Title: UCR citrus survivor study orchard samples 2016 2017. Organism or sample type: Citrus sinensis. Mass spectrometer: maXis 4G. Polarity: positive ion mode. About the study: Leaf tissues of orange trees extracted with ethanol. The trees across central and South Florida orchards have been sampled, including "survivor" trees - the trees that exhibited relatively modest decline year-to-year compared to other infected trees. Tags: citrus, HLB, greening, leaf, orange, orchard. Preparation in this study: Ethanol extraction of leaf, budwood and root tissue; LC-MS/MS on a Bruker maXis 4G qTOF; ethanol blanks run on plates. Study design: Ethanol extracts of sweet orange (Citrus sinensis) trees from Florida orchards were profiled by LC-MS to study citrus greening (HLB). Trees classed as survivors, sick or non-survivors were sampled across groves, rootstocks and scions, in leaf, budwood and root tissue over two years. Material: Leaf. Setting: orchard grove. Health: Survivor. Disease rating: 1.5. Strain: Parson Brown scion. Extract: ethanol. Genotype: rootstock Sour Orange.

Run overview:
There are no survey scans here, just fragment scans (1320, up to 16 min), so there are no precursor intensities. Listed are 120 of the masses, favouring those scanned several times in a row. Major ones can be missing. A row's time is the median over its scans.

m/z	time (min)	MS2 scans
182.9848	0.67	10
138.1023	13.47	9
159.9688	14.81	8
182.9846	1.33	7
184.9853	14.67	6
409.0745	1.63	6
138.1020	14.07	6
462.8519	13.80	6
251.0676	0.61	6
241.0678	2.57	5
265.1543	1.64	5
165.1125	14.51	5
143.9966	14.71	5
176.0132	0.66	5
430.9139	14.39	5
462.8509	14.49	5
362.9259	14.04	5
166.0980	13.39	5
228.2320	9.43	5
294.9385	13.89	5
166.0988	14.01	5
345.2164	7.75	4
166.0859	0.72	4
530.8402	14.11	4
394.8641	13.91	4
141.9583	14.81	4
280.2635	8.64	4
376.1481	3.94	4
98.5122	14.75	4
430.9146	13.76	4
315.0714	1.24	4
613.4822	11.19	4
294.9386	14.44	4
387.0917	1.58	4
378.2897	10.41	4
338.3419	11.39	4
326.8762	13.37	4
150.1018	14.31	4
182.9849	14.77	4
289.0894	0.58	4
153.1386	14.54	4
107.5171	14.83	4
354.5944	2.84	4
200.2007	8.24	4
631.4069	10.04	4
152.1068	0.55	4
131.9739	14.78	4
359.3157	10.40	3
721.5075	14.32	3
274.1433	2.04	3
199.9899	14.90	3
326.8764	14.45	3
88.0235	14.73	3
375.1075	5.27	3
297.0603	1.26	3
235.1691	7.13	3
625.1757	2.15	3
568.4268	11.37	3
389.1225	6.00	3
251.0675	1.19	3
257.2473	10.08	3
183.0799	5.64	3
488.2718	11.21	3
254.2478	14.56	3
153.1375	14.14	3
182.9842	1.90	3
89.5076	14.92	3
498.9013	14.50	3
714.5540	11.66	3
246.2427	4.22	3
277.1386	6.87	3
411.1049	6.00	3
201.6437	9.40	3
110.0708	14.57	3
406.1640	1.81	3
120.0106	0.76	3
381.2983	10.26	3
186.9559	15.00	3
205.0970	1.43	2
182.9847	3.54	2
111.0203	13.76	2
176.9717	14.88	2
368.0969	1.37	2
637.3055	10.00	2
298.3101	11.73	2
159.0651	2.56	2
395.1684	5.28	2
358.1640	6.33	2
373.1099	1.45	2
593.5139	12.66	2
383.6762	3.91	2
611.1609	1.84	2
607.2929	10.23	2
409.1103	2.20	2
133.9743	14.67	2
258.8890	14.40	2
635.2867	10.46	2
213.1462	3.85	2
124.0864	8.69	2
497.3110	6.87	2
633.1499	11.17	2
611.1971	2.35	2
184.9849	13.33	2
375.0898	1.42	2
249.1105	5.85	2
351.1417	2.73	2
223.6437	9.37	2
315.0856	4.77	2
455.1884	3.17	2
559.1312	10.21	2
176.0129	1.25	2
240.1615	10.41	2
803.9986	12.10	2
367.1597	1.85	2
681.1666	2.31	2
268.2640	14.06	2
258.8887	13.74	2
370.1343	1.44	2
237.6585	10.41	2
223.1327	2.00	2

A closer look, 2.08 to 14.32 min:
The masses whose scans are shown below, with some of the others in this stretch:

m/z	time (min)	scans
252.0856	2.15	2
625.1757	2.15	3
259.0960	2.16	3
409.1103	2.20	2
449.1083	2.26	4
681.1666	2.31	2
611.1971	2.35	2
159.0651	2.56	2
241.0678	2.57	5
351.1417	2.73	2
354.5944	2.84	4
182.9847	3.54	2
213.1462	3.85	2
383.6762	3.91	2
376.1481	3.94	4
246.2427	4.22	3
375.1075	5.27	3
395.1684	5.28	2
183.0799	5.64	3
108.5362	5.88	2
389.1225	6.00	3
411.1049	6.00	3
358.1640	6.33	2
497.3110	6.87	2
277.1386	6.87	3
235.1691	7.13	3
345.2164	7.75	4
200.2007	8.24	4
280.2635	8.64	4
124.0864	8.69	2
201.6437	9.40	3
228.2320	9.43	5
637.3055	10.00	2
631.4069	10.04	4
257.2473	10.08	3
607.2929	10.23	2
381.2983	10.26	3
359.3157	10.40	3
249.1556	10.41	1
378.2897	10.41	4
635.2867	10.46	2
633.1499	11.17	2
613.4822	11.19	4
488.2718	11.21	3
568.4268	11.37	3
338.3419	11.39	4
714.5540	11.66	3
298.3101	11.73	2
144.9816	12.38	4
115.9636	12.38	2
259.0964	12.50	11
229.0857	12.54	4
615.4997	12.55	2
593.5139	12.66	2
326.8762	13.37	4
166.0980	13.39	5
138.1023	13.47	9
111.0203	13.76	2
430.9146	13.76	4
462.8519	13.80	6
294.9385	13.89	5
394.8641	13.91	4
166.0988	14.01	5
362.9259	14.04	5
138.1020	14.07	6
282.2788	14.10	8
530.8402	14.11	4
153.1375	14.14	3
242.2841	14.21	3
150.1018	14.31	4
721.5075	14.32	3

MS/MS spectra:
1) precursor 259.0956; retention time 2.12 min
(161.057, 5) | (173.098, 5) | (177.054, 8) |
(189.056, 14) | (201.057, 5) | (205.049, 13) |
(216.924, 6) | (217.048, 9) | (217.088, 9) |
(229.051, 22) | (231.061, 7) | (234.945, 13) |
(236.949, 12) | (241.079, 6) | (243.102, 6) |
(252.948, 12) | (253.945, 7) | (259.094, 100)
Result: Best ion formula, uncertain: C15H15O4+.

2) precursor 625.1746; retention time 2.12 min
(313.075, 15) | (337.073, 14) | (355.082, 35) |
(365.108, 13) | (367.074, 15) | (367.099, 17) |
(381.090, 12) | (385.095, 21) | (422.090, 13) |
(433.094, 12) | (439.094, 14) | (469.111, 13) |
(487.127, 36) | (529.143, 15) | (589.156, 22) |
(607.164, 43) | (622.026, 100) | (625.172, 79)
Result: Ion formula C28H33O16+; adduct and structure open. (p = 0.93).
Peak formulas, by exact mass:
- 625.172 precursor
- 607.164 C28H31O15+ loss of H2O
- 589.156 C28H29O14+ loss of 2 H2O
- 433.094 C17H21O13+ loss of C11H12O3
- 385.095 C13H21O13+
- 381.090 C10H21O15+
- 367.099 C17H19O9+
- 367.074 C9H19O15+
- 365.108 C14H21O11+
- 355.082 C19H15O7+
- 337.073 C19H13O6+
- 313.075 C10H17O11+

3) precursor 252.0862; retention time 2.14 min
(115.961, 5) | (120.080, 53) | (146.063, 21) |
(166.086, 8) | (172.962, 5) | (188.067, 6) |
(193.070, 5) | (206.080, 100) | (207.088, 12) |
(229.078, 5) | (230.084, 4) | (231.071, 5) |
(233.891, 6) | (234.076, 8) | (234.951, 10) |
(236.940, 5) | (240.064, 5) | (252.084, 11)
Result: [M+H]+ of C12H13NO5; best candidate, uncertain: n-carboxyacetyl-d-phenylalanine, O=C(O)CC(=O)NC(Cc1ccccc1)C(=O)O. This scan alone may not settle the call. (p = 0.58).
Ranked candidates for C12H13NO5 [M+H]+:
- n-carboxyacetyl-d-phenylalanine, O=C(O)CC(=O)NC(Cc1ccccc1)C(=O)O, p=0.58
- something else, p=0.42
Peak formulas, by exact mass:
- 252.084 precursor
- 234.076 C12H12NO4+ loss of H2O
- 206.080 C11H12NO3+ loss of CH2O2
- 166.086 C9H12NO2+ loss of C3H2O3
- 120.080 C8H10N+ loss of C4H4O5

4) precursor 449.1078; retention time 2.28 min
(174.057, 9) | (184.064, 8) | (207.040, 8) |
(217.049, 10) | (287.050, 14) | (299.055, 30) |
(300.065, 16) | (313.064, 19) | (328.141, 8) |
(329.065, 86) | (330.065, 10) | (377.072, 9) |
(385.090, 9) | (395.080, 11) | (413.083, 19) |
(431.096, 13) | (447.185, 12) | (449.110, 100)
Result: Ion formula C21H21O11+; adduct and structure open. (p = 1.00). Class: Flavonoids.
Peak formulas, by exact mass:
- 449.110 precursor
- 431.096 C21H19O10+ loss of H2O
- 413.083 C21H17O9+ loss of 2 H2O
- 385.090 C20H17O8+ loss of CH2O2 + H2O
- 329.065 C17H13O7+ loss of C4H8O4
- 299.055 C16H11O6+ loss of C5H10O5
- 217.049 C12H9O4+

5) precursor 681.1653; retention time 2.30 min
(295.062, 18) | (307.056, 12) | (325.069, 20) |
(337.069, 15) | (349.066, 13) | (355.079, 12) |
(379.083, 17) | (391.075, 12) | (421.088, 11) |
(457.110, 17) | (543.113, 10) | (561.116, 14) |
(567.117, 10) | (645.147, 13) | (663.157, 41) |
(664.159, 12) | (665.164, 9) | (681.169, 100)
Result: C30H33O18+; most likely C30H32O18 as [M+H]+. No structure assigned. (p = 0.98).
Ranked candidates for C30H32O18 [M+H]+:
- O=C(O)CC(=O)OCC1OC(c2c(O)c(C3OC(CO)C(O)C(O)C3O)c3oc(-c4ccc(O)cc4)cc(=O)c3c2O)C(O)C(O)C1O (in silico), p=0.08
- O=C(O)CC(=O)OC1C(CO)OC(c2c(O)c(C3OC(CO)C(O)C(O)C3O)c3oc(-c4ccc(O)cc4)cc(=O)c3c2O)C(O)C1O, p=0.05
- O=C(O)CC(=O)OCC1OC(c2c(O)c(C3OC(CO)C(O)C(O)C3O)c(O)c3c(=O)cc(-c4ccc(O)cc4)oc23)C(O)C(O)C1O (in silico), p=0.04
- something else, p=0.83
Peak formulas, by exact mass:
- 681.169 precursor
- 663.157 C30H31O17+ loss of H2O
- 645.147 C30H29O16+ loss of 2 H2O
- 543.113 C26H23O13+ loss of C4H10O5
- 457.110 C23H21O10+
- 421.088 C23H17O8+
- 379.083 C21H15O7+
- 355.079 C19H15O7+
- 337.069 C19H13O6+
- 325.069 C18H13O6+
- 295.062 C17H11O5+

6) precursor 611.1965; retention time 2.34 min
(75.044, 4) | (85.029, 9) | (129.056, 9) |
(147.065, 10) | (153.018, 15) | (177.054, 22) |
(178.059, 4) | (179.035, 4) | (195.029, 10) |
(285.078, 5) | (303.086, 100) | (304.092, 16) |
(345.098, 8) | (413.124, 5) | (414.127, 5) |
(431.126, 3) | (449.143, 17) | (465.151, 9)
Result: Neohesperidin, COc1ccc(C2CC(=O)c3c(O)cc(OC4OC(CO)C(O)C(O)C4OC4OC(C)C(O)C(O)C4O)cc3O2)cc1O or a close isomer (C28H34O15, [M+H]+). (p = 0.95). Class: Flavonoids.
Peak formulas, by exact mass:
- 465.151 C26H25O8+
- 449.143 C22H25O10+ loss of C6H10O5
- 413.124 C22H21O8+ loss of C6H14O7
- 345.098 C18H17O7+
- 303.086 C16H15O6+
- 195.029 C9H7O5+
- 177.054 C10H9O3+
- 153.018 C7H5O4+
- 147.065 C6H11O4+
- 129.056 C6H9O3+
- 85.029 C4H5O2+

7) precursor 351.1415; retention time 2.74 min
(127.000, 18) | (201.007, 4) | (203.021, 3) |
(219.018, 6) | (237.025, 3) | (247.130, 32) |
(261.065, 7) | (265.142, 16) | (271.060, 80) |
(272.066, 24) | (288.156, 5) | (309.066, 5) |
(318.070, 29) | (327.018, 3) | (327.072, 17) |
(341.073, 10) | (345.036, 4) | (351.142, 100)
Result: C16H24NaO7+; most likely C16H24O7 as [M+Na]+. No structure assigned. (p = 0.96).
Peak formulas, by exact mass:
- 351.142 precursor
- 265.142 C13H22NaO4+ loss of C3H2O3
- 247.130 C13H20NaO3+ loss of C3H4O4
- 127.000 C3H4NaO4+

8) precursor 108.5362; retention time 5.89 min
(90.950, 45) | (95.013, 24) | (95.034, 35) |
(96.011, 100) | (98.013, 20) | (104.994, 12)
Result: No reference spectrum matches. No formula scored well.

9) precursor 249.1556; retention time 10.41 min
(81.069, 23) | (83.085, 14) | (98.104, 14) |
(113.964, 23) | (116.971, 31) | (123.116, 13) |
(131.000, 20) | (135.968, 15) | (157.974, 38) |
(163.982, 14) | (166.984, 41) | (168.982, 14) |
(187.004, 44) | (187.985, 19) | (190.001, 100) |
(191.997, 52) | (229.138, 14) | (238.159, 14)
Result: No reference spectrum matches. No formula scored well. Small ions: 83.085 C6H11+.

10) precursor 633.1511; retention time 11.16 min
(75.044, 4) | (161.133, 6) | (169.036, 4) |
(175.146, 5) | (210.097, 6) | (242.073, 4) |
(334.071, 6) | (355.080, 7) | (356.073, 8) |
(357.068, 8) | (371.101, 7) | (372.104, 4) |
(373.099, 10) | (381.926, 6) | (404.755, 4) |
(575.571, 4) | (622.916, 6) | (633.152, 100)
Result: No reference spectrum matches. No formula scored well. Small ions: 161.133 C12H17+, 75.044 C3H7O2+.

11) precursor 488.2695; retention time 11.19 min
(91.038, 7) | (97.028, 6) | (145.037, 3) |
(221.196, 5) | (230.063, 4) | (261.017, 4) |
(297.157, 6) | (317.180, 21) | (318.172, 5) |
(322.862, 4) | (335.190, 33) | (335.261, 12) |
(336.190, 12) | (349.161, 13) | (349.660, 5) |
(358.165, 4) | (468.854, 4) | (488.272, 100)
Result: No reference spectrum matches. No formula scored well. Small ions: 91.038 C3H7O3+.

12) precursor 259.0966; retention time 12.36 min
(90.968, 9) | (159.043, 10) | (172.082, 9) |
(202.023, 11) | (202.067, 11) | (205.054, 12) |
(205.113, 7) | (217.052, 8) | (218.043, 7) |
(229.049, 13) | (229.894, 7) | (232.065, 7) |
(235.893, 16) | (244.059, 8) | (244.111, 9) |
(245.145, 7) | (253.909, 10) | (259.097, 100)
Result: Ion formula C15H15O4+; adduct and structure open. This scan alone may not settle the call.

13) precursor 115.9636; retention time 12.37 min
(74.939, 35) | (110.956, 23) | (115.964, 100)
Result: Reads as inorganic or metal-containing ion. This scan alone may not settle the call. (p = 0.75)

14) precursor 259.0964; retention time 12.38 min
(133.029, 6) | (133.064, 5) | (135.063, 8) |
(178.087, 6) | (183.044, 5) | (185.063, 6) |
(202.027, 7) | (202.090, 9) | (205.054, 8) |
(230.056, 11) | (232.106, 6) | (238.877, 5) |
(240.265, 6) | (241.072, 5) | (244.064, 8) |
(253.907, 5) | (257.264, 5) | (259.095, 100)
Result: Best ion formula, uncertain: C15H15O4+.

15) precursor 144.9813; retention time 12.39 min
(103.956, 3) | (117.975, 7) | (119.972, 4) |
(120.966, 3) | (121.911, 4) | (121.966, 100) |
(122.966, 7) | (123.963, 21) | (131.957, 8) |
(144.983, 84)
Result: Reads as inorganic or metal-containing ion. (p = 0.80)

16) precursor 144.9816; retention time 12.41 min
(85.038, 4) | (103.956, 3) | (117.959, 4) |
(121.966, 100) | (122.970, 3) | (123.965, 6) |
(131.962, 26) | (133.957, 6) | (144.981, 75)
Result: Reads as inorganic or metal-containing ion. (p = 0.80)

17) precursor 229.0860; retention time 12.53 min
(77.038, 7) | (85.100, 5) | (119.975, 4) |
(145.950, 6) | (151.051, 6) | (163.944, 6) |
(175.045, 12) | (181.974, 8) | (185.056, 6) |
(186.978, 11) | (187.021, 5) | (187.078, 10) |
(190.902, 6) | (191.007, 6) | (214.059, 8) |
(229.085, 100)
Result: Best ion formula, uncertain: C14H13O3+. This scan alone may not settle the call.

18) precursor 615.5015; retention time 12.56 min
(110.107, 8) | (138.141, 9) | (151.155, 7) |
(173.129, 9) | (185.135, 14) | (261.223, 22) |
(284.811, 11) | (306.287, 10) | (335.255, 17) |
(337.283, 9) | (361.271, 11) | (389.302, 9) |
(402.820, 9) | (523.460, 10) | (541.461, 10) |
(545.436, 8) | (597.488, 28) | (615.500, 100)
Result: Ion formula C39H67O5+; adduct and structure open. This scan alone may not settle the call.

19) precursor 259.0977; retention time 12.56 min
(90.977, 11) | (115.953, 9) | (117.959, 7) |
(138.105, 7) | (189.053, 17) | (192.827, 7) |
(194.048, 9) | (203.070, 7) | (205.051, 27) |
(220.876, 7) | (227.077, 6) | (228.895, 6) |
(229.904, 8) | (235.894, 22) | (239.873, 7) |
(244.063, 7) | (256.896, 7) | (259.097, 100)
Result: Ion formula C15H15O4+; adduct and structure open. This scan alone may not settle the call.

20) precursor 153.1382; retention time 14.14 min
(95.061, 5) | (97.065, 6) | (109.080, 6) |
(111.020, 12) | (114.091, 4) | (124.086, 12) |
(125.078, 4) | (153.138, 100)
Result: Best ion formula, uncertain: C9H17N2+. This scan alone may not settle the call.

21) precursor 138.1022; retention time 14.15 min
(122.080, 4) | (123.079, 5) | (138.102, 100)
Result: C7H12N3+; most likely C7H11N3 as [M+H]+. No structure assigned. This scan alone may not settle the call. (p = 0.84).
Ranked candidates for C7H11N3 [M+H]+:
- 6-ethyl-2-methylpyrimidin-4-amine, CCc1cc(N)nc(C)n1, p=0.07
- 4-ethylidene-2,6-dimethyl-1H-1,3,5-triazine, CC=C1N=C(C)NC(C)=N1, p=0.04
- something else, p=0.89

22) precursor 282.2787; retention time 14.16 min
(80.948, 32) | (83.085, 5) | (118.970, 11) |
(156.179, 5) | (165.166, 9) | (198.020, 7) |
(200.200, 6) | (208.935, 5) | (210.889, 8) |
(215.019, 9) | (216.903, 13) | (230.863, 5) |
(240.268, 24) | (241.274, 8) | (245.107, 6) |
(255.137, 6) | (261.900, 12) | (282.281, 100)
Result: Best ion formula, uncertain: C18H36NO+. This scan alone may not settle the call.

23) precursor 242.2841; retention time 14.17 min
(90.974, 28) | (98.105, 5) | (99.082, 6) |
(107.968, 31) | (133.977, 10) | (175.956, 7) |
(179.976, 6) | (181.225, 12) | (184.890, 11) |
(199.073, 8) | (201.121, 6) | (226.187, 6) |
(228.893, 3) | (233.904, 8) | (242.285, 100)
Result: Best ion formula, uncertain: C16H36N+.

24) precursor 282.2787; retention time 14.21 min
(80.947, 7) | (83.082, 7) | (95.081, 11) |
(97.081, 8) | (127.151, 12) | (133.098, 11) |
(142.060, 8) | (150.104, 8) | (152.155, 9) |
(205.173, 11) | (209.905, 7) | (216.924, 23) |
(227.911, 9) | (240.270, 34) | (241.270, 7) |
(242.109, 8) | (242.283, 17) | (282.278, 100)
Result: Best ion formula, uncertain: C18H36NO+.

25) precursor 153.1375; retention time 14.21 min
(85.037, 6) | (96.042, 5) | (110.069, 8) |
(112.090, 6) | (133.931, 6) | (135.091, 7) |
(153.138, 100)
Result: Best ion formula, uncertain: C9H17N2+. This scan alone may not settle the call.

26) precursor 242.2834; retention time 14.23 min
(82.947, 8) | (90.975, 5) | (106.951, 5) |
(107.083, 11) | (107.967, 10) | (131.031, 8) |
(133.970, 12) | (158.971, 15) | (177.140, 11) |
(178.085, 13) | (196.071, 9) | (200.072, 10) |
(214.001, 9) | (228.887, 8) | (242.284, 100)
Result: Best ion formula, uncertain: C16H36N+. This scan alone may not settle the call.

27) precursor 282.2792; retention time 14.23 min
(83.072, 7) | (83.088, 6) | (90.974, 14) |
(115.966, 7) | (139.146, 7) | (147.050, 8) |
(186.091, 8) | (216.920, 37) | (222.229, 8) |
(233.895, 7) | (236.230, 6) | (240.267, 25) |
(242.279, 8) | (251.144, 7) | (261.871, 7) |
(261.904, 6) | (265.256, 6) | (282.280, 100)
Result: Best ion formula, uncertain: C18H36NO+. This scan alone may not settle the call.

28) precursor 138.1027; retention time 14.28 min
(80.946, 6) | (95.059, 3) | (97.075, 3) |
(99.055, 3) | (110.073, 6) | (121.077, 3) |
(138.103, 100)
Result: Best ion formula, uncertain: C7H12N3+.

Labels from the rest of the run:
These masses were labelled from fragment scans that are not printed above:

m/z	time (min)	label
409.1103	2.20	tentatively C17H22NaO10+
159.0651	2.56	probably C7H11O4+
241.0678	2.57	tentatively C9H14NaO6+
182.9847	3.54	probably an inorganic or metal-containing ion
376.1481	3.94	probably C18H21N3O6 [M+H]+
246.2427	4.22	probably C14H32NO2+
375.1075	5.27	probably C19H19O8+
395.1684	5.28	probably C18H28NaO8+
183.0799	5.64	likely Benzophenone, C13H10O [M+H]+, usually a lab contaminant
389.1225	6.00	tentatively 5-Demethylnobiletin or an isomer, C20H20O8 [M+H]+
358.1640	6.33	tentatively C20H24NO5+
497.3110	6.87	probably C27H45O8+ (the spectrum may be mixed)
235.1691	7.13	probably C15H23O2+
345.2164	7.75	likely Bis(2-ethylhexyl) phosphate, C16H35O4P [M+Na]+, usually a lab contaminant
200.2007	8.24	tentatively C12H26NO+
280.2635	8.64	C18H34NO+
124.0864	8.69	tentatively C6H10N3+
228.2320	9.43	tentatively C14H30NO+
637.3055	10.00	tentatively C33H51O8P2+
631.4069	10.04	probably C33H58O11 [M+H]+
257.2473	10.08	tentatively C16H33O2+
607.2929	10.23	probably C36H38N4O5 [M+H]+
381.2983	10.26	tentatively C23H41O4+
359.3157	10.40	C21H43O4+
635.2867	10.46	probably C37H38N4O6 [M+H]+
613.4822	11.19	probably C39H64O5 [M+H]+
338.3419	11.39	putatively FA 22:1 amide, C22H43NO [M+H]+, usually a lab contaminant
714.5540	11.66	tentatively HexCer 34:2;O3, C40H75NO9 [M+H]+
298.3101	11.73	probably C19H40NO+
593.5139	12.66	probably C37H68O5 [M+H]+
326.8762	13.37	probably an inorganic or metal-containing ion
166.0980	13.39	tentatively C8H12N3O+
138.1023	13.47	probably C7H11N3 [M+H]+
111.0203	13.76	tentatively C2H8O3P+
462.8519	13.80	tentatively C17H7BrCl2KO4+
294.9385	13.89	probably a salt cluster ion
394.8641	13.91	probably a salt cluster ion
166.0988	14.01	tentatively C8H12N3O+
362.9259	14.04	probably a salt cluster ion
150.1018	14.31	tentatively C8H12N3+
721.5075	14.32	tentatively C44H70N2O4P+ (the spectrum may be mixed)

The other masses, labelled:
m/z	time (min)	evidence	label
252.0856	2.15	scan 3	tentatively n-carboxyacetyl-d-phenylalanine, C12H13NO5 [M+H]+
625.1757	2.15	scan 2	C28H33O16+
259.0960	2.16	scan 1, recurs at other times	tentatively C15H15O4+ (perhaps background, or a peak's tail)
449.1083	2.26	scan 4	C21H21O11+
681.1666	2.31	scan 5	probably C30H32O18 [M+H]+
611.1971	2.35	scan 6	Neohesperidin or an isomer, C28H34O15 [M+H]+
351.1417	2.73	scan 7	probably C16H24O7 [M+Na]+
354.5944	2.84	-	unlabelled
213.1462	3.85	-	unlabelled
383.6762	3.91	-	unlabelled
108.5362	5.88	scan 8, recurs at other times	unlabelled (perhaps background, or a peak's tail)
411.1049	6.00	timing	probably [M+Na]+ of the molecule that gives 389.1225 (tentatively 5-Demethylnobiletin or an isomer)
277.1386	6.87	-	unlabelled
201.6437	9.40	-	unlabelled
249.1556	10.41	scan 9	unlabelled
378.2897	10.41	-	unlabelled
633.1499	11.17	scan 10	unlabelled
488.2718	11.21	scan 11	unlabelled
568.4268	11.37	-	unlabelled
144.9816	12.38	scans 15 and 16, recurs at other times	probably an inorganic or metal-containing ion (perhaps background, or a peak's tail)
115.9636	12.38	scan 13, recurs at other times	probably an inorganic or metal-containing ion (perhaps background, or a peak's tail)
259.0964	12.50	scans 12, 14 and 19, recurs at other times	probably C15H15O4+ (perhaps background, or a peak's tail)
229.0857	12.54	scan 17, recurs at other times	tentatively C14H13O3+ (perhaps background, or a peak's tail)
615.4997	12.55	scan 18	probably C39H67O5+
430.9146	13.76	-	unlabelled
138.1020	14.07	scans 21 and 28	probably C7H11N3 [M+H]+
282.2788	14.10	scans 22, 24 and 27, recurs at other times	tentatively C18H36NO+ (perhaps background, or a peak's tail)
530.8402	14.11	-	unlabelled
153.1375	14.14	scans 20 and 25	tentatively C9H17N2+
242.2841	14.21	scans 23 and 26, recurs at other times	tentatively C16H36N+ (perhaps background, or a peak's tail)

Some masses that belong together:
- At 6.00 min, 2 masses probably come from one molecule, tentatively 5-Demethylnobiletin or an isomer (C20H20O8): 389.1225 [M+H]+ and 411.1049 [M+Na]+.